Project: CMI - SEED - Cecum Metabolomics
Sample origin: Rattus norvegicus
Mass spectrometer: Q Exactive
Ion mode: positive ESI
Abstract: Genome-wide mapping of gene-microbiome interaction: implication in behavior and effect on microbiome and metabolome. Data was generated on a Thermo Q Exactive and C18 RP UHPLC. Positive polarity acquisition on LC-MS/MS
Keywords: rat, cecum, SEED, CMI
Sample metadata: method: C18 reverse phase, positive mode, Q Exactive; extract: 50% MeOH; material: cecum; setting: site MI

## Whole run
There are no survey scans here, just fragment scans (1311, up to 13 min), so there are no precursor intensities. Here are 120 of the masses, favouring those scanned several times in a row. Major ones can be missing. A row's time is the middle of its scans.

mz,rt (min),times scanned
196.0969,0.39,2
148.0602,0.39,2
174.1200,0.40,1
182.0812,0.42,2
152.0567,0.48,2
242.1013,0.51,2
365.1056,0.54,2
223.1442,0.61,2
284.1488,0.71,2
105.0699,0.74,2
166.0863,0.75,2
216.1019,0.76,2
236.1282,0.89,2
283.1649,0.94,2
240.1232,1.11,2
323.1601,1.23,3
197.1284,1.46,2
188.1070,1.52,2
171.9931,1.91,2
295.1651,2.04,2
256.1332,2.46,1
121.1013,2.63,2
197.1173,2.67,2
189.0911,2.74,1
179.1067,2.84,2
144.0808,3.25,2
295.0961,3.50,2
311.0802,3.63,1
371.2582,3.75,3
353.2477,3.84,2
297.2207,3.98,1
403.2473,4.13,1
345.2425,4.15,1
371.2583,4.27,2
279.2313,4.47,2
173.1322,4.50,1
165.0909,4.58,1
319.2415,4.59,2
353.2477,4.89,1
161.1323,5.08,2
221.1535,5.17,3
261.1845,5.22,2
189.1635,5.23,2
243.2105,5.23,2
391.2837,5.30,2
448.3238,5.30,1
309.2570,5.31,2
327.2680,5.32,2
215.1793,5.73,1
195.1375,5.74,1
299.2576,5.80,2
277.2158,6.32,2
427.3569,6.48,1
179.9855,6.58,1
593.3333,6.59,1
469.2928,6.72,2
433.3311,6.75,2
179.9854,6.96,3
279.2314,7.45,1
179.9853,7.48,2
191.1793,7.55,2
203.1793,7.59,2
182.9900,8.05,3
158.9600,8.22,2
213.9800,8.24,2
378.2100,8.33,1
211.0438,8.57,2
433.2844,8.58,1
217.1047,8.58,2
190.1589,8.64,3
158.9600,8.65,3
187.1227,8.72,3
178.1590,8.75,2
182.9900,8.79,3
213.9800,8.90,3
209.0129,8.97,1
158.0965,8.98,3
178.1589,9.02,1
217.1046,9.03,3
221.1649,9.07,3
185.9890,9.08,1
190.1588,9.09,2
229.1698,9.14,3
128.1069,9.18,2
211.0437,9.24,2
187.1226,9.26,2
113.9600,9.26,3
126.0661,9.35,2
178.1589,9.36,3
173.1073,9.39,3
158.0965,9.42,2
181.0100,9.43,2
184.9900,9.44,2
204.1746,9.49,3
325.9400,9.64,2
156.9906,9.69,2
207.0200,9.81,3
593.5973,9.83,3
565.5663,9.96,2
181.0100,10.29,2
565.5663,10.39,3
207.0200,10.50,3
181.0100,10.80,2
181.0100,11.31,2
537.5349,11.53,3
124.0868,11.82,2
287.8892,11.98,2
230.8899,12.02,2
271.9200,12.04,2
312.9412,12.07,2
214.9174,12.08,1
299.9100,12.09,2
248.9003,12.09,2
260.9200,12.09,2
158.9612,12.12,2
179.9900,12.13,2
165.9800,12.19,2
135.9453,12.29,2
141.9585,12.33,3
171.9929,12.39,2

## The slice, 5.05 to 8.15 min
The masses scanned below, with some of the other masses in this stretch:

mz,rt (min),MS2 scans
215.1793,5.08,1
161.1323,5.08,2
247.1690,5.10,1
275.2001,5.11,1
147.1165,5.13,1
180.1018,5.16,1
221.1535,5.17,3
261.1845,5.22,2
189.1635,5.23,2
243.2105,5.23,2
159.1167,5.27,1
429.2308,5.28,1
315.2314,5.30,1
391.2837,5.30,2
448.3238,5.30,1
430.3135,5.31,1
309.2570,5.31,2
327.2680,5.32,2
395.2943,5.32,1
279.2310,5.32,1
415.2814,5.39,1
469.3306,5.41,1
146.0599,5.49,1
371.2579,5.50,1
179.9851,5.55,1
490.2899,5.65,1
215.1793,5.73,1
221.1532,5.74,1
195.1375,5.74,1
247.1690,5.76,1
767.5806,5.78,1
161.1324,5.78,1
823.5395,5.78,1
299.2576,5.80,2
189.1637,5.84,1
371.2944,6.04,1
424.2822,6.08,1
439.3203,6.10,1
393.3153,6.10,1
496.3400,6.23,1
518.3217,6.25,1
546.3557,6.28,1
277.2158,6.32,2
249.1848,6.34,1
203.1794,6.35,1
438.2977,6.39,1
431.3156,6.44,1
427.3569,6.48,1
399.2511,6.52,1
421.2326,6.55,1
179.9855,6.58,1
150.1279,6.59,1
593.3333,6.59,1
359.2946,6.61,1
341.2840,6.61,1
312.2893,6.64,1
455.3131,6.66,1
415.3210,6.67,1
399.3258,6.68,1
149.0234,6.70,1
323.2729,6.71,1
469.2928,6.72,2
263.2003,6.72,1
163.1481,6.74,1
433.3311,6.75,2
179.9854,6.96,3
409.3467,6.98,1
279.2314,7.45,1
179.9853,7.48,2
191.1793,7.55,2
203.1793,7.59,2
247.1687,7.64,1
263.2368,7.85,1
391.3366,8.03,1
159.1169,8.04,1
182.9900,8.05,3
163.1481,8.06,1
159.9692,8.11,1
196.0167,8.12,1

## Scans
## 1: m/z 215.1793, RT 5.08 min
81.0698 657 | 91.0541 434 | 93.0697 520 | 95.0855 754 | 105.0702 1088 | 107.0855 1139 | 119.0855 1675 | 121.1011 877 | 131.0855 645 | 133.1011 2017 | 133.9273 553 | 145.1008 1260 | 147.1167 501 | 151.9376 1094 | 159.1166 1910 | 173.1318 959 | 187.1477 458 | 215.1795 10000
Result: The ion is C16H23+.
Peak formulas, by exact mass: 81.0698 C6H9+; 91.0541 C7H7+; 93.0697 C7H9+; 95.0855 C7H11+; 105.0702 C8H9+; 107.0855 C8H11+; 119.0855 C9H11+ loss of C7H12; 121.1011 C9H13+ loss of C7H10; 131.0855 C10H11+ loss of C6H12; 133.1011 C10H13+ loss of C6H10; 145.1008 C11H13+ loss of C5H10; 147.1167 C11H15+ loss of C5H8; 159.1166 C12H15+ loss of C4H8; 173.1318 C13H17+ loss of C3H6; 187.1477 C14H19+ loss of C2H4; 215.1795 precursor

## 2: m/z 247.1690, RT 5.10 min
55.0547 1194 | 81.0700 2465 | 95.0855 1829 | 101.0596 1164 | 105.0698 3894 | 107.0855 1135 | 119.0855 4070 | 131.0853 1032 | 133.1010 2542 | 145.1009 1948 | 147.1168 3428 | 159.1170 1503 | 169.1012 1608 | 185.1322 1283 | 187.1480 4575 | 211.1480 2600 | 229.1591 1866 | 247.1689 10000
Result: The ion is C16H23O2+.
Peak formulas, by exact mass: 55.0547 C4H7+; 81.0700 C6H9+; 95.0855 C7H11+; 101.0596 C5H9O2+; 105.0698 C8H9+; 107.0855 C8H11+; 119.0855 C9H11+; 131.0853 C10H11+; 133.1010 C10H13+; 145.1009 C11H13+; 147.1168 C11H15+; 159.1170 C12H15+ loss of C4H8O2; 169.1012 C13H13+; 185.1322 C14H17+ loss of C2H6O2; 187.1480 C14H19+ loss of C2H4O2; 211.1480 C16H19+ loss of 2 H2O; 229.1591 C16H21O+ loss of H2O; 247.1689 precursor

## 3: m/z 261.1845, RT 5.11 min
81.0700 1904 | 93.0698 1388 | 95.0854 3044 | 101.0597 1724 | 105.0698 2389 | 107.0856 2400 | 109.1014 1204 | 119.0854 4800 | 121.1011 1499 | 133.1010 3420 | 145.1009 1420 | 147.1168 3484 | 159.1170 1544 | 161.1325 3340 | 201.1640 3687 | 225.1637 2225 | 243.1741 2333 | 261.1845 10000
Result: The ion is C17H25O2+.
Peak formulas, by exact mass: 81.0700 C6H9+; 93.0698 C7H9+; 95.0854 C7H11+; 101.0597 C5H9O2+; 105.0698 C8H9+; 107.0856 C8H11+; 109.1014 C8H13+; 119.0854 C9H11+; 121.1011 C9H13+; 133.1010 C10H13+; 145.1009 C11H13+; 147.1168 C11H15+; 159.1170 C12H15+; 161.1325 C12H17+; 201.1640 C15H21+ loss of C2H4O2; 225.1637 C17H21+ loss of 2 H2O; 243.1741 C17H23O+ loss of H2O; 261.1845 precursor

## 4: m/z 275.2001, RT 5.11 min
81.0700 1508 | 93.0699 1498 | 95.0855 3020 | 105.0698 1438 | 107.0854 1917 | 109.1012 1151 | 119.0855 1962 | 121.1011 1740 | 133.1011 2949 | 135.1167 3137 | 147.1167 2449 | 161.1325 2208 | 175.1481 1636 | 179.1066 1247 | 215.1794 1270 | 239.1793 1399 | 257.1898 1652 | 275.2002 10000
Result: The ion is C18H27O2+.
Peak formulas, by exact mass: 81.0700 C6H9+; 93.0699 C7H9+; 95.0855 C7H11+; 105.0698 C8H9+; 107.0854 C8H11+; 109.1012 C8H13+; 119.0855 C9H11+; 121.1011 C9H13+; 133.1011 C10H13+; 135.1167 C10H15+; 147.1167 C11H15+; 161.1325 C12H17+; 175.1481 C13H19+; 179.1066 C11H15O2+ loss of C7H12; 215.1794 C16H23+ loss of C2H4O2; 239.1793 C18H23+ loss of 2 H2O; 257.1898 C18H25O+ loss of H2O; 275.2002 precursor

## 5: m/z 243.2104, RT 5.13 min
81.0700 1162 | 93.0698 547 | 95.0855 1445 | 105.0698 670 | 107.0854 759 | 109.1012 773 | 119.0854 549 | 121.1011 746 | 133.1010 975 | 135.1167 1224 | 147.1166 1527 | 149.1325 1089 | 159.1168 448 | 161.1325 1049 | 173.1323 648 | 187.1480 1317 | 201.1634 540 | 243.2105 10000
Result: The ion is C18H27+.
Peak formulas, by exact mass: 81.0700 C6H9+; 93.0698 C7H9+; 95.0855 C7H11+; 105.0698 C8H9+; 107.0854 C8H11+; 109.1012 C8H13+; 119.0854 C9H11+; 121.1011 C9H13+; 133.1010 C10H13+; 135.1167 C10H15+; 147.1166 C11H15+ loss of C7H12; 149.1325 C11H17+ loss of C7H10; 159.1168 C12H15+ loss of C6H12; 161.1325 C12H17+ loss of C6H10; 173.1323 C13H17+ loss of C5H10; 187.1480 C14H19+ loss of C4H8; 201.1634 C15H21+ loss of C3H6; 243.2105 precursor

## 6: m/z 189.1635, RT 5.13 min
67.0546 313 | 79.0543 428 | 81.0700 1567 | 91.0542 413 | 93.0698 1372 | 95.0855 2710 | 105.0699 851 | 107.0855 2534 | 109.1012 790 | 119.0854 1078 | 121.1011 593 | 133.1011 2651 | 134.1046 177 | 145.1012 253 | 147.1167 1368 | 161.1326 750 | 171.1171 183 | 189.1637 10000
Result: The ion is C14H21+.
Peak formulas, by exact mass: 67.0546 C5H7+; 79.0543 C6H7+; 81.0700 C6H9+; 91.0542 C7H7+ loss of C7H14; 93.0698 C7H9+ loss of C7H12; 95.0855 C7H11+ loss of C7H10; 105.0699 C8H9+ loss of C6H12; 107.0855 C8H11+ loss of C6H10; 109.1012 C8H13+ loss of C6H8; 119.0854 C9H11+ loss of C5H10; 121.1011 C9H13+ loss of C5H8; 133.1011 C10H13+ loss of C4H8; 145.1012 C11H13+ loss of C3H8; 147.1167 C11H15+ loss of C3H6; 161.1326 C12H17+ loss of C2H4; 189.1637 precursor

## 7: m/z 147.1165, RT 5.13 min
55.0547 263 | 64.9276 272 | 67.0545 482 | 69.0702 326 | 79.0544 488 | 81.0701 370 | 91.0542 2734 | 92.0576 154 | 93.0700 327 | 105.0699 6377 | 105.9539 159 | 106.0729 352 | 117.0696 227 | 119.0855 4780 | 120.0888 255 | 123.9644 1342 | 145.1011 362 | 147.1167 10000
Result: The ion is C11H15+.
Peak formulas, by exact mass: 55.0547 C4H7+ loss of C7H8; 67.0545 C5H7+ loss of C6H8; 69.0702 C5H9+ loss of C6H6; 79.0544 C6H7+ loss of C5H8; 81.0701 C6H9+ loss of C5H6; 91.0542 C7H7+ loss of C4H8; 93.0700 C7H9+ loss of C4H6; 105.0699 C8H9+ loss of C3H6; 119.0855 C9H11+ loss of C2H4; 147.1167 precursor

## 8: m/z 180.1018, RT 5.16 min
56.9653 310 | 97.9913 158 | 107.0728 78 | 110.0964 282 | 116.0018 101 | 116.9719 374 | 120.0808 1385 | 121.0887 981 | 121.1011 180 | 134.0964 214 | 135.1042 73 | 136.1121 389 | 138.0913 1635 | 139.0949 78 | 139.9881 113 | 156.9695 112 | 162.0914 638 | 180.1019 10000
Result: The ion is C10H14NO2+.
Peak formulas, by exact mass: 110.0964 C7H12N+ loss of C3H2O2; 120.0808 C8H10N+ loss of C2H4O2; 121.0887 C8H11N+•; 121.1011 C9H13+ loss of CHNO2; 134.0964 C9H12N+ loss of CH2O2; 136.1121 C9H14N+ loss of CO2; 138.0913 C8H12NO+ loss of C2H2O; 162.0914 C10H12NO+ loss of H2O; 180.1019 precursor

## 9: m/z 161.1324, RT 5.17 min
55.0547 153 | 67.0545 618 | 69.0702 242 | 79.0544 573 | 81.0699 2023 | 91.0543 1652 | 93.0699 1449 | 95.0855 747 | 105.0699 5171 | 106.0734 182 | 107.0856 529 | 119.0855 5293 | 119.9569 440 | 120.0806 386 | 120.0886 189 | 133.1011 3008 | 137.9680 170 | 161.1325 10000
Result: The ion is C12H17+.
Peak formulas, by exact mass: 67.0545 C5H7+ loss of C7H10; 69.0702 C5H9+ loss of C7H8; 79.0544 C6H7+ loss of C6H10; 81.0699 C6H9+ loss of C6H8; 91.0543 C7H7+ loss of C5H10; 93.0699 C7H9+ loss of C5H8; 95.0855 C7H11+ loss of C5H6; 105.0699 C8H9+ loss of C4H8; 107.0856 C8H11+ loss of C4H6; 119.0855 C9H11+ loss of C3H6; 133.1011 C10H13+ loss of C2H4; 161.1325 precursor

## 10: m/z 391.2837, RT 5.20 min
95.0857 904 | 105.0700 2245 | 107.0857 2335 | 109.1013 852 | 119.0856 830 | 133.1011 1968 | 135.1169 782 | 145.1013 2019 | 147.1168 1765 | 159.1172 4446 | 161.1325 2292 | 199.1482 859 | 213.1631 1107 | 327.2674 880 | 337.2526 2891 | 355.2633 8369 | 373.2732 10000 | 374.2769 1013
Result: The ion is C24H39O4+. Class: Steroids and steroid derivatives.
Peak formulas, by exact mass: 95.0857 C7H11+; 105.0700 C8H9+; 107.0857 C8H11+; 109.1013 C8H13+; 119.0856 C9H11+; 133.1011 C10H13+; 135.1169 C10H15+; 145.1013 C11H13+; 147.1168 C11H15+; 159.1172 C12H15+; 161.1325 C12H17+; 199.1482 C15H19+; 213.1631 C16H21+; 327.2674 C23H35O+ loss of CH2O2 + H2O; 337.2526 C24H33O+ loss of 3 H2O; 355.2633 C24H35O2+ loss of 2 H2O; 373.2732 C24H37O3+ loss of H2O

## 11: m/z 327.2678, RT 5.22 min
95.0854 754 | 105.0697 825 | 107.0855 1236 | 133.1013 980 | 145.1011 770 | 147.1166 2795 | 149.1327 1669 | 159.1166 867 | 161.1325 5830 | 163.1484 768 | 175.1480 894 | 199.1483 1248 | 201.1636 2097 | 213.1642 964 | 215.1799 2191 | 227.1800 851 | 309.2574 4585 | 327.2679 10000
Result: The ion is C23H35O+. Class: Steroids and steroid derivatives.
Peak formulas, by exact mass: 95.0854 C7H11+; 105.0697 C8H9+; 107.0855 C8H11+; 133.1013 C10H13+; 145.1011 C11H13+; 147.1166 C11H15+; 149.1327 C11H17+; 159.1166 C12H15+; 161.1325 C12H17+; 163.1484 C12H19+; 175.1480 C13H19+; 199.1483 C15H19+; 201.1636 C15H21+; 213.1642 C16H21+; 215.1799 C16H23+; 227.1800 C17H23+; 309.2574 C23H33+ loss of H2O; 327.2679 precursor
Ranked candidates for C23H34O [M+H]+: C=C1C=CCC23CCC4C(CCC5CC(O)CCC54C)C2CCC13: 7%; C#CC(C)C1CCC2C3CC=C4CC(O)CCC4(C)C3CCC12C: 6%; CC1CC(O)CC2CCC3=C4CCC5CCCCC5C4=CCC3C12: 3%; none of these: 84%

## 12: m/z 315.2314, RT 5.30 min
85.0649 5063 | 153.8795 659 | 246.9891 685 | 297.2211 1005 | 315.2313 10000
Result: The ion is C21H31O2+.
Peak formulas, by exact mass: 85.0649 C5H9O+; 297.2211 C21H29O+ loss of H2O; 315.2313 precursor
Ranked candidates for C21H30O2 [M+H]+: Progesterone, CC(=O)C1CCC2C3CC=C4CC(=O)CCC4(C)C3CCC12C: 25%; CC(=O)C1CCC2C3C(C)C4=CC(=O)CCC4(C)C3CCC12C: 7%; 5beta-pregn-11-ene-3,20-dione, CC(=O)C1CCC2C3CCC4CC(=O)CCC4(C)C3C=CC12C: 6%; CC(=O)C1CCC2C3CCC4CC(=O)C=CC4(C)C3CCC12C: 4%; none of these: 58%

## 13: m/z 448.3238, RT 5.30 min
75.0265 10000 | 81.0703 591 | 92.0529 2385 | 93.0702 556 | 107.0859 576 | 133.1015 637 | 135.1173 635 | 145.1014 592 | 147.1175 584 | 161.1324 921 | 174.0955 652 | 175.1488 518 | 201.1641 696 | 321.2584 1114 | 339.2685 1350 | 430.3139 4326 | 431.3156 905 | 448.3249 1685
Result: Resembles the [M+H-H2O]+ spectrum of Met-HDCA (CSCCC(NC(=O)CCC(C)C1CCC2C3CC(O)C4CC(O)CCC4(C)C3CCC12C)C(=O)O, m/z 506.3299); the precursor differs by -C2H2O2. (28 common, 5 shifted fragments) That gives C27H46NO2S+. The link is tentative.
Peak formulas, by exact mass: 75.0265 C3H7S+; 81.0703 C6H9+; 92.0529 C3H10NS+; 93.0702 C7H9+; 107.0859 C8H11+; 133.1015 C10H13+; 135.1173 C10H15+; 145.1014 C11H13+; 147.1175 C11H15+; 161.1324 C12H17+; 174.0955 C8H16NOS+; 175.1488 C13H19+; 201.1641 C15H21+; 321.2584 C24H33+; 339.2685 C24H35O+; 430.3139 C27H44NOS+ loss of H2O; 448.3249 precursor

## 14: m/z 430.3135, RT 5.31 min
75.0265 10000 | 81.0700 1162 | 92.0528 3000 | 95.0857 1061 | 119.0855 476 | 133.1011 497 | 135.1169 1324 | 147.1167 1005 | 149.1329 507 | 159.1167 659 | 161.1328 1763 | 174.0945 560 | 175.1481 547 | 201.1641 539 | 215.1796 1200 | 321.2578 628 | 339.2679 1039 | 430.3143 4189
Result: Best ion formula, uncertain: C27H44NOS+.
Peak formulas, by exact mass: 75.0265 C3H7S+; 81.0700 C6H9+; 92.0528 C3H10NS+; 95.0857 C7H11+; 119.0855 C9H11+; 133.1011 C10H13+; 135.1169 C10H15+; 147.1167 C11H15+; 149.1329 C11H17+; 159.1167 C12H15+; 161.1328 C12H17+; 174.0945 C8H16NOS+; 175.1481 C13H19+; 201.1641 C15H21+; 215.1796 C16H23+; 321.2578 C24H33+; 339.2679 C24H35O+ loss of C3H9NS; 430.3143 precursor

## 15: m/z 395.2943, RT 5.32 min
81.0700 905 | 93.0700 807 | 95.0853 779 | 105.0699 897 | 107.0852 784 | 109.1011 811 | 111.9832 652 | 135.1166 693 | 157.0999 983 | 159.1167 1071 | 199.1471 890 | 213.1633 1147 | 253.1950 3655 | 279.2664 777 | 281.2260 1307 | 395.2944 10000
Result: The ion is C27H39O2+.
Peak formulas, by exact mass: 81.0700 C6H9+; 93.0700 C7H9+; 95.0853 C7H11+; 105.0699 C8H9+; 107.0852 C8H11+; 109.1011 C8H13+; 135.1166 C10H15+; 159.1167 C12H15+; 213.1633 C16H21+; 253.1950 C19H25+; 281.2260 C21H29+; 395.2944 precursor

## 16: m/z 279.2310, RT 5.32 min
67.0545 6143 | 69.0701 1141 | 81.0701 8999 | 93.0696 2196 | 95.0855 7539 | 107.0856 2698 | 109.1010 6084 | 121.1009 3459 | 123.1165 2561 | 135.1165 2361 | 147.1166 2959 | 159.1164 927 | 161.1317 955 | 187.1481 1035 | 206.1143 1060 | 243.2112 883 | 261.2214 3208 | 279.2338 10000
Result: Tentative: FA 18:3 (C18H30O2, [M+H]+). Belongs to fatty acid.
Peak formulas, by exact mass: 67.0545 C5H7+; 69.0701 C5H9+; 81.0701 C6H9+; 93.0696 C7H9+; 95.0855 C7H11+; 107.0856 C8H11+; 109.1010 C8H13+; 121.1009 C9H13+; 123.1165 C9H15+; 135.1165 C10H15+; 147.1166 C11H15+; 161.1317 C12H17+; 243.2112 C18H27+ loss of 2 H2O; 261.2214 C18H29O+ loss of H2O; 279.2338 precursor

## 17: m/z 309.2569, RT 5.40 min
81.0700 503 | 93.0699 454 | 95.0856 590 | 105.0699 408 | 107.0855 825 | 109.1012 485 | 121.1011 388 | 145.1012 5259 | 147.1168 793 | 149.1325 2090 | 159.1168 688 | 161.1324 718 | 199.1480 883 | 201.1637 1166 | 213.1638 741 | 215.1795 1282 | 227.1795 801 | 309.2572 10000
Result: The ion is C23H33+. Possibly formed in the source.
Peak formulas, by exact mass: 81.0700 C6H9+; 93.0699 C7H9+; 95.0856 C7H11+; 105.0699 C8H9+; 107.0855 C8H11+; 109.1012 C8H13+; 121.1011 C9H13+; 145.1012 C11H13+; 147.1168 C11H15+; 149.1325 C11H17+; 159.1168 C12H15+; 161.1324 C12H17+; 199.1480 C15H19+; 201.1637 C15H21+; 213.1638 C16H21+ loss of C7H12; 215.1795 C16H23+ loss of C7H10; 227.1795 C17H23+ loss of C6H10; 309.2572 precursor

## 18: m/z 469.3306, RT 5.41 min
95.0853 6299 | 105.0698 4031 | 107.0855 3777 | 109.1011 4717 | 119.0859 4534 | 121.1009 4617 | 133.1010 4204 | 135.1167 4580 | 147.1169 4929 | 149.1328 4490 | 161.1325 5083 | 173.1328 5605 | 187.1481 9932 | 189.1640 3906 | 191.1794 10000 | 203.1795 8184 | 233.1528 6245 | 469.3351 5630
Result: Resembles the [M+H-H2O]+ spectrum of 3-O-acetyl-11-hydroxy-beta-boswellic acid (CC(=O)OC1CCC2(C)C(CCC3(C)C2C(O)C=C2C4C(C)C(C)CCC4(C)CCC23C)C1(C)C(=O)O, m/z 497.3625); the precursor differs by -C2H4. (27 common, 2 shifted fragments) That gives C30H45O4+. The formula is firmer than the structure.
Peak formulas, by exact mass: 95.0853 C7H11+; 105.0698 C8H9+; 107.0855 C8H11+; 109.1011 C8H13+; 119.0859 C9H11+; 121.1009 C9H13+; 133.1010 C10H13+; 135.1167 C10H15+; 147.1169 C11H15+; 149.1328 C11H17+; 161.1325 C12H17+; 173.1328 C13H17+; 187.1481 C14H19+; 189.1640 C14H21+; 191.1794 C14H23+; 203.1795 C15H23+; 233.1528 C15H21O2+; 469.3351 precursor

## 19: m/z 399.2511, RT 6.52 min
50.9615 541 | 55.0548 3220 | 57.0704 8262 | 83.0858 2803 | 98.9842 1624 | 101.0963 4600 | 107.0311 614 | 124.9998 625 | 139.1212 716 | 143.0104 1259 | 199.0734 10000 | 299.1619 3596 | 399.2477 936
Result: C18H39O7P, seen as [M+H]+; assigned to Tri(butoxyethyl)phosphate, CCCCOCCOP(=O)(OCCOCCCC)OCCOCCCC. Class: Organic phosphoric acids and derivatives.
Peak formulas, by exact mass: 55.0548 C4H7+; 57.0704 C4H9+ (*CCCC); 83.0858 C6H11+; 98.9842 H4O4P+; 101.0963 C6H13O+ (*CCOCCCC); 124.9998 C2H6O4P+; 143.0104 C2H8O5P+; 199.0734 C6H16O5P+; 299.1619 C12H28O6P+ (*OP(=O)(OCCOCCCC)OCCOCCCC); 399.2477 precursor
Ranked candidates for C18H39O7P [M+H]+: Tri(butoxyethyl)phosphate, CCCCOCCOP(=O)(OCCOCCCC)OCCOCCCC: 97%; none of these: 3%

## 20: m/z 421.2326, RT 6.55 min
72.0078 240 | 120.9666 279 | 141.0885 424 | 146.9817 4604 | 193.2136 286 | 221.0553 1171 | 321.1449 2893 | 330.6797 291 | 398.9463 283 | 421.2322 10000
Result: Elutes with scan 19, and the two masses fit one molecule, C18H39O7P, as [M+H]+ there and [M+Na]+ here. That would make the ion C18H39NaO7P+.
Peak formulas, by exact mass: 141.0885 C6H14NaO2+; 146.9817 C2H5NaO4P+; 221.0553 C6H15NaO5P+; 321.1449 C12H27NaO6P+; 421.2322 precursor
Ranked candidates for C18H39O7P [M+Na]+: Tri(butoxyethyl)phosphate, CCCCOCCOP(=O)(OCCOCCCC)OCCOCCCC: 17%; none of these: 83%

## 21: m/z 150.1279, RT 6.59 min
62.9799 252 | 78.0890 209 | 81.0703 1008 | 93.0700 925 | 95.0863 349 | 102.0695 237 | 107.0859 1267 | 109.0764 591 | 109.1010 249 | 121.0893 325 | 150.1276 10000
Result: The ion is C10H16N+.
Peak formulas, by exact mass: 81.0703 C6H9+ loss of C4H7N; 93.0700 C7H9+ loss of C3H7N; 95.0863 C7H11+ loss of C3H5N; 107.0859 C8H11+ loss of C2H5N; 109.1010 C8H13+ loss of C2H3N; 121.0893 C8H11N+•; 150.1276 precursor

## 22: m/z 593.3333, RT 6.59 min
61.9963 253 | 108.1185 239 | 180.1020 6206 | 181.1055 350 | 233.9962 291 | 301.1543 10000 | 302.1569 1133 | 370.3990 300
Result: The ion is C33H45N4O6+. Class: Tetrapyrroles and derivatives.
Peak formulas, by exact mass: 180.1020 C10H14NO2+; 301.1543 C17H21N2O3+

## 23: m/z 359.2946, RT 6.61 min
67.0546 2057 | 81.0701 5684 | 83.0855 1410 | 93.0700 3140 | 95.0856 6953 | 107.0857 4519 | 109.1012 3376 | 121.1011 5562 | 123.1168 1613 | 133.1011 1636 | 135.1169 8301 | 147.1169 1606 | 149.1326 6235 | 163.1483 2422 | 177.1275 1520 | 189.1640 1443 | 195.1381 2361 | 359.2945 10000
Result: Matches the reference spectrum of Lithocholic acid. Formula C24H40O3, ion [M+H-H2O]+, structure C1CC2C(CCC3(C)C(C(C)CCC(=O)O)CCC23)C2(C)CCC(O)CC12. Class: Lipids and lipid-like molecules / Steroids and steroid derivatives.
Peak formulas, by exact mass: 67.0546 C5H7+; 81.0701 C6H9+; 83.0855 C6H11+; 93.0700 C7H9+; 95.0856 C7H11+; 107.0857 C8H11+; 109.1012 C8H13+; 121.1011 C9H13+; 123.1168 C9H15+; 133.1011 C10H13+; 135.1169 C10H15+; 147.1169 C11H15+; 149.1326 C11H17+; 163.1483 C12H19+; 177.1275 C12H17O+; 189.1640 C14H21+; 195.1381 C12H19O2+; 359.2945 precursor

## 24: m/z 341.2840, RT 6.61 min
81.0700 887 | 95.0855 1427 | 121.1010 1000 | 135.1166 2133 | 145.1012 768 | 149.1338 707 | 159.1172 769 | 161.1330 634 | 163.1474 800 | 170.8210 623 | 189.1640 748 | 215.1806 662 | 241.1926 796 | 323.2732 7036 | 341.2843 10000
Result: The ion is C24H37O+. Class: Steroids and steroid derivatives.
Peak formulas, by exact mass: 81.0700 C6H9+; 95.0855 C7H11+; 121.1010 C9H13+; 135.1166 C10H15+; 145.1012 C11H13+; 159.1172 C12H15+; 161.1330 C12H17+; 163.1474 C12H19+; 189.1640 C14H21+; 323.2732 C24H35+ loss of H2O; 341.2843 precursor
Ranked candidates: CC(CCC=O)C1CCC2C3CCC4CC(O)CCC4(C)C3=CCC12C as [M+H-H2O]+: 4%; CC(=O)CCCC1CCC2C3CC=C4CC(O)CCC4(C)C3CCC12C as [M+H-H2O]+: 3%; Lithocholic acid, CC(CCC(=O)O)C1CCC2C3CCC4CC(O)CCC4(C)C3CCC12C as [M+H-2H2O]+: 3%; none of these: 90%

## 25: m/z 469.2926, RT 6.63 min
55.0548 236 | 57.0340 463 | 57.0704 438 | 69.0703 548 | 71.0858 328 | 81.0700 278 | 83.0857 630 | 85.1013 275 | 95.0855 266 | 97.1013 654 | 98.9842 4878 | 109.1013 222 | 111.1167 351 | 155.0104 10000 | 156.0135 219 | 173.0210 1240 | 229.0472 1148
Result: Lipid LPG O-16:1 (C22H45O8P, [M+H]+); chains and positions are not fixed.
Peak formulas, by exact mass: 57.0340 C3H5O+; 57.0704 C4H9+; 69.0703 C5H9+; 83.0857 C6H11+; 97.1013 C7H13+; 98.9842 H4O4P+; 155.0104 C3H8O5P+; 173.0210 C3H10O6P+; 229.0472 C6H14O7P+

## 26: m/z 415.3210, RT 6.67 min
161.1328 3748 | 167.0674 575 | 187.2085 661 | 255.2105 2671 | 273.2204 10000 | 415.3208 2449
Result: The ion is C27H43O3+.
Peak formulas, by exact mass: 161.1328 C12H17+; 255.2105 C19H27+; 273.2204 C19H29O+; 415.3208 precursor
Ranked candidates for C27H42O3 [M+H]+: CC1COC23OC4CC5C6CCC7CC(O)CCC7(C)C6CCC5(C)C4C2(C)C3C1: 7%; CC1C=CC2(OC1)OC1CC3C4CCC5CC(O)CCC5(C)C4CCC3(C)C1C2C (in silico): 5%; none of these: 88%

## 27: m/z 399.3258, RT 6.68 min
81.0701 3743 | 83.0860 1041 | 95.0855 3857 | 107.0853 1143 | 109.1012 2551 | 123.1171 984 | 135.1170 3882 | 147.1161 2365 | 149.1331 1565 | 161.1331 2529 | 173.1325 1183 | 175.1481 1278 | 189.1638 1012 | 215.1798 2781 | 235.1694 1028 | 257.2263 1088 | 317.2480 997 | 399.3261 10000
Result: The ion is C27H43O2+. Class: Steroids and steroid derivatives.
Peak formulas, by exact mass: 81.0701 C6H9+; 83.0860 C6H11+; 95.0855 C7H11+; 107.0853 C8H11+; 109.1012 C8H13+; 123.1171 C9H15+; 135.1170 C10H15+; 147.1161 C11H15+; 149.1331 C11H17+; 161.1331 C12H17+; 173.1325 C13H17+; 175.1481 C13H19+; 189.1638 C14H21+; 215.1798 C16H23+; 235.1694 C15H23O2+; 257.2263 C19H29+; 317.2480 C21H33O2+ loss of C6H10; 399.3261 precursor
Ranked candidates: 3-hydroxy-5-cholestenoic acid, CC(CCCC(C)C1CCC2C3CC=C4CC(O)CCC4(C)C3CCC12C)C(=O)O as [M+H-H2O]+: 7%; 3beta,7beta-Dihydroxy-5beta-cholestan-26-oic acid, CC(CCCC(C)C1CCC2C3C(O)CC4CC(O)CCC4(C)C3CCC12C)C(=O)O as [M+H-2H2O]+: 6%; none of these: 87%

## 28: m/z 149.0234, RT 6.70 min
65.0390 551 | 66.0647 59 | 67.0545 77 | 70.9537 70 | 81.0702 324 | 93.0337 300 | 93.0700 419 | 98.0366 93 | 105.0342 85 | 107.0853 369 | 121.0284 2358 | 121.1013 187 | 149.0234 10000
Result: The ion is C8H5O3+.
Peak formulas, by exact mass: 65.0390 C5H5+ loss of C3O3; 93.0337 C6H5O+ loss of C2O2; 121.0284 C7H5O2+ loss of CO; 149.0234 precursor

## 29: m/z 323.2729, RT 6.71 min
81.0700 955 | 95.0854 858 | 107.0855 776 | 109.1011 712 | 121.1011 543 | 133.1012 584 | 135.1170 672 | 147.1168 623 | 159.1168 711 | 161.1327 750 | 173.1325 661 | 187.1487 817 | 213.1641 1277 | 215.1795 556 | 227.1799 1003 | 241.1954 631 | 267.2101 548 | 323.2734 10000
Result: The ion is C24H35+.
Peak formulas, by exact mass: 81.0700 C6H9+; 95.0854 C7H11+; 107.0855 C8H11+; 109.1011 C8H13+; 121.1011 C9H13+; 133.1012 C10H13+; 135.1170 C10H15+; 147.1168 C11H15+; 159.1168 C12H15+; 161.1327 C12H17+; 173.1325 C13H17+; 187.1487 C14H19+; 213.1641 C16H21+; 215.1795 C16H23+; 227.1799 C17H23+ loss of C7H12; 241.1954 C18H25+ loss of C6H10; 267.2101 C20H27+ loss of C4H8; 323.2734 precursor

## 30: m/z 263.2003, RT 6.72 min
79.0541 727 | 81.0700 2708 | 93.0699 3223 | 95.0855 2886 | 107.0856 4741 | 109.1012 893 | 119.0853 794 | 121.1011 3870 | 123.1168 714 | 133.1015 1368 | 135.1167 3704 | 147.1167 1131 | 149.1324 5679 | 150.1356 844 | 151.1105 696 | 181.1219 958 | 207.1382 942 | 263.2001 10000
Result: The ion is C17H27O2+. Class: Prenol lipids.
Peak formulas, by exact mass: 79.0541 C6H7+; 81.0700 C6H9+; 93.0699 C7H9+; 95.0855 C7H11+; 107.0856 C8H11+; 109.1012 C8H13+; 119.0853 C9H11+; 121.1011 C9H13+; 123.1168 C9H15+; 133.1015 C10H13+; 135.1167 C10H15+; 147.1167 C11H15+; 149.1324 C11H17+; 181.1219 C11H17O2+ loss of C6H10; 207.1382 C13H19O2+ loss of C4H8; 263.2001 precursor

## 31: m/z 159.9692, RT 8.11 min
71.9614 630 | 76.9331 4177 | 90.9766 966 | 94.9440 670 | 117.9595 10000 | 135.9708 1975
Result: Reads as inorganic or metal-containing ion.

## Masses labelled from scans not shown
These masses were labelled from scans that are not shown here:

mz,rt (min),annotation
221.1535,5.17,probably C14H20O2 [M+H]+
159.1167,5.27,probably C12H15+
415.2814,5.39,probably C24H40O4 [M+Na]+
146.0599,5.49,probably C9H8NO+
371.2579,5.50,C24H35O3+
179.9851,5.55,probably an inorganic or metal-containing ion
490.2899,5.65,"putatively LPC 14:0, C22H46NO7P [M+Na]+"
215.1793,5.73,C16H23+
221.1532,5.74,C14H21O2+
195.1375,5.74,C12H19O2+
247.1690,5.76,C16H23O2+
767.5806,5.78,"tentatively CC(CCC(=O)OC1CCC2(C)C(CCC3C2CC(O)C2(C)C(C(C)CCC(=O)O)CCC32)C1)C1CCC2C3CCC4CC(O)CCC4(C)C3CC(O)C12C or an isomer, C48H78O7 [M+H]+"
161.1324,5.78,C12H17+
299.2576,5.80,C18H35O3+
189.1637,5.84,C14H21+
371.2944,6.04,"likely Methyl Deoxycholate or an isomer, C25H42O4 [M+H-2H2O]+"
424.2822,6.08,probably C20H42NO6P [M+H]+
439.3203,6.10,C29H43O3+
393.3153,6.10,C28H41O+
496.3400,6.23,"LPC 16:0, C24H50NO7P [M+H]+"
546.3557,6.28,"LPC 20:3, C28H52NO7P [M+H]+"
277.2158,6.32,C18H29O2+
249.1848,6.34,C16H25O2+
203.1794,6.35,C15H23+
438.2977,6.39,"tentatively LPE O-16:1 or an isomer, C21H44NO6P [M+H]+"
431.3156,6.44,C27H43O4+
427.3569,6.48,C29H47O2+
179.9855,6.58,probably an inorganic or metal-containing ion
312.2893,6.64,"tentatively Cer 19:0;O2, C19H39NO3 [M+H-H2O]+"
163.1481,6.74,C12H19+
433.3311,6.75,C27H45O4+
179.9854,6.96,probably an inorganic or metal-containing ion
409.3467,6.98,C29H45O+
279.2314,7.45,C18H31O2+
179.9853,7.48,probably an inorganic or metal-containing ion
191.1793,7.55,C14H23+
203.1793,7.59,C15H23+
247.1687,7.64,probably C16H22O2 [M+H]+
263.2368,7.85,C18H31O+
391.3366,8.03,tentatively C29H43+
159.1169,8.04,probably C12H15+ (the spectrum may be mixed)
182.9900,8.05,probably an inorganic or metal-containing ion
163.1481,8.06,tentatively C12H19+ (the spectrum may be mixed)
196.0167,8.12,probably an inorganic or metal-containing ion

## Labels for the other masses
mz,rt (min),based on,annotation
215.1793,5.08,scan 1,C16H23+
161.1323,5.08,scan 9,C12H17+
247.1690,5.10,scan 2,C16H23O2+
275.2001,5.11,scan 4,C18H27O2+
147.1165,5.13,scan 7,C11H15+
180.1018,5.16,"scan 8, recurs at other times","C10H14NO2+ (perhaps background, or a peak's tail)"
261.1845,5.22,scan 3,C17H25O2+
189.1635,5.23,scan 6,C14H21+
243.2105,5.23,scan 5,C18H27+
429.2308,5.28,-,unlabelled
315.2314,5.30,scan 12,C21H31O2+
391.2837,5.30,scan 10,C24H39O4+
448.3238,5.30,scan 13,C27H46NO2S+
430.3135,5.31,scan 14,tentatively C27H44NOS+
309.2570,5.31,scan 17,probably C23H33+
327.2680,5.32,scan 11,C23H35O+
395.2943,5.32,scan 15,C27H39O2+
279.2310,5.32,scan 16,"tentatively FA 18:3 or an isomer, C18H30O2 [M+H]+"
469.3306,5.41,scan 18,C30H45O4+
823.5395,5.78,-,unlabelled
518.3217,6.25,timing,probably [M+Na]+ of the molecule that gives 496.3400 (LPC 16:0)
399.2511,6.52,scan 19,"Tri(butoxyethyl)phosphate, C18H39O7P [M+H]+, usually a lab contaminant"
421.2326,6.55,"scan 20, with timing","probably [M+Na]+ of the molecule that gives 399.2511 (Tri(butoxyethyl)phosphate), usually a lab contaminant"
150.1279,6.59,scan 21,C10H16N+
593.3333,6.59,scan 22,C33H45N4O6+
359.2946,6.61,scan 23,"putatively Lithocholic acid, C24H40O3 [M+H-H2O]+"
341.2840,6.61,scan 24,C24H37O+
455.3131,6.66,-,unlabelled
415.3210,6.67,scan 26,C27H43O3+
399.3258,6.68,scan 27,C27H43O2+
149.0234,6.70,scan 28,C8H5O3+
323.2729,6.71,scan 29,C24H35+
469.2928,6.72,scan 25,"LPG O-16:1, C22H45O8P [M+H]+"
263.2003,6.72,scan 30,C17H27O2+
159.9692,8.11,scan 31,probably an inorganic or metal-containing ion

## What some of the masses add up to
- At 6.23 min, 2 masses probably come from one molecule, LPC 16:0 (C24H50NO7P): 496.3400 [M+H]+ and 518.3217 [M+Na]+.
- At 6.52 min, 2 masses probably come from one molecule, Tri(butoxyethyl)phosphate (C18H39O7P), usually a lab contaminant: 399.2511 [M+H]+ and 421.2326 [M+Na]+.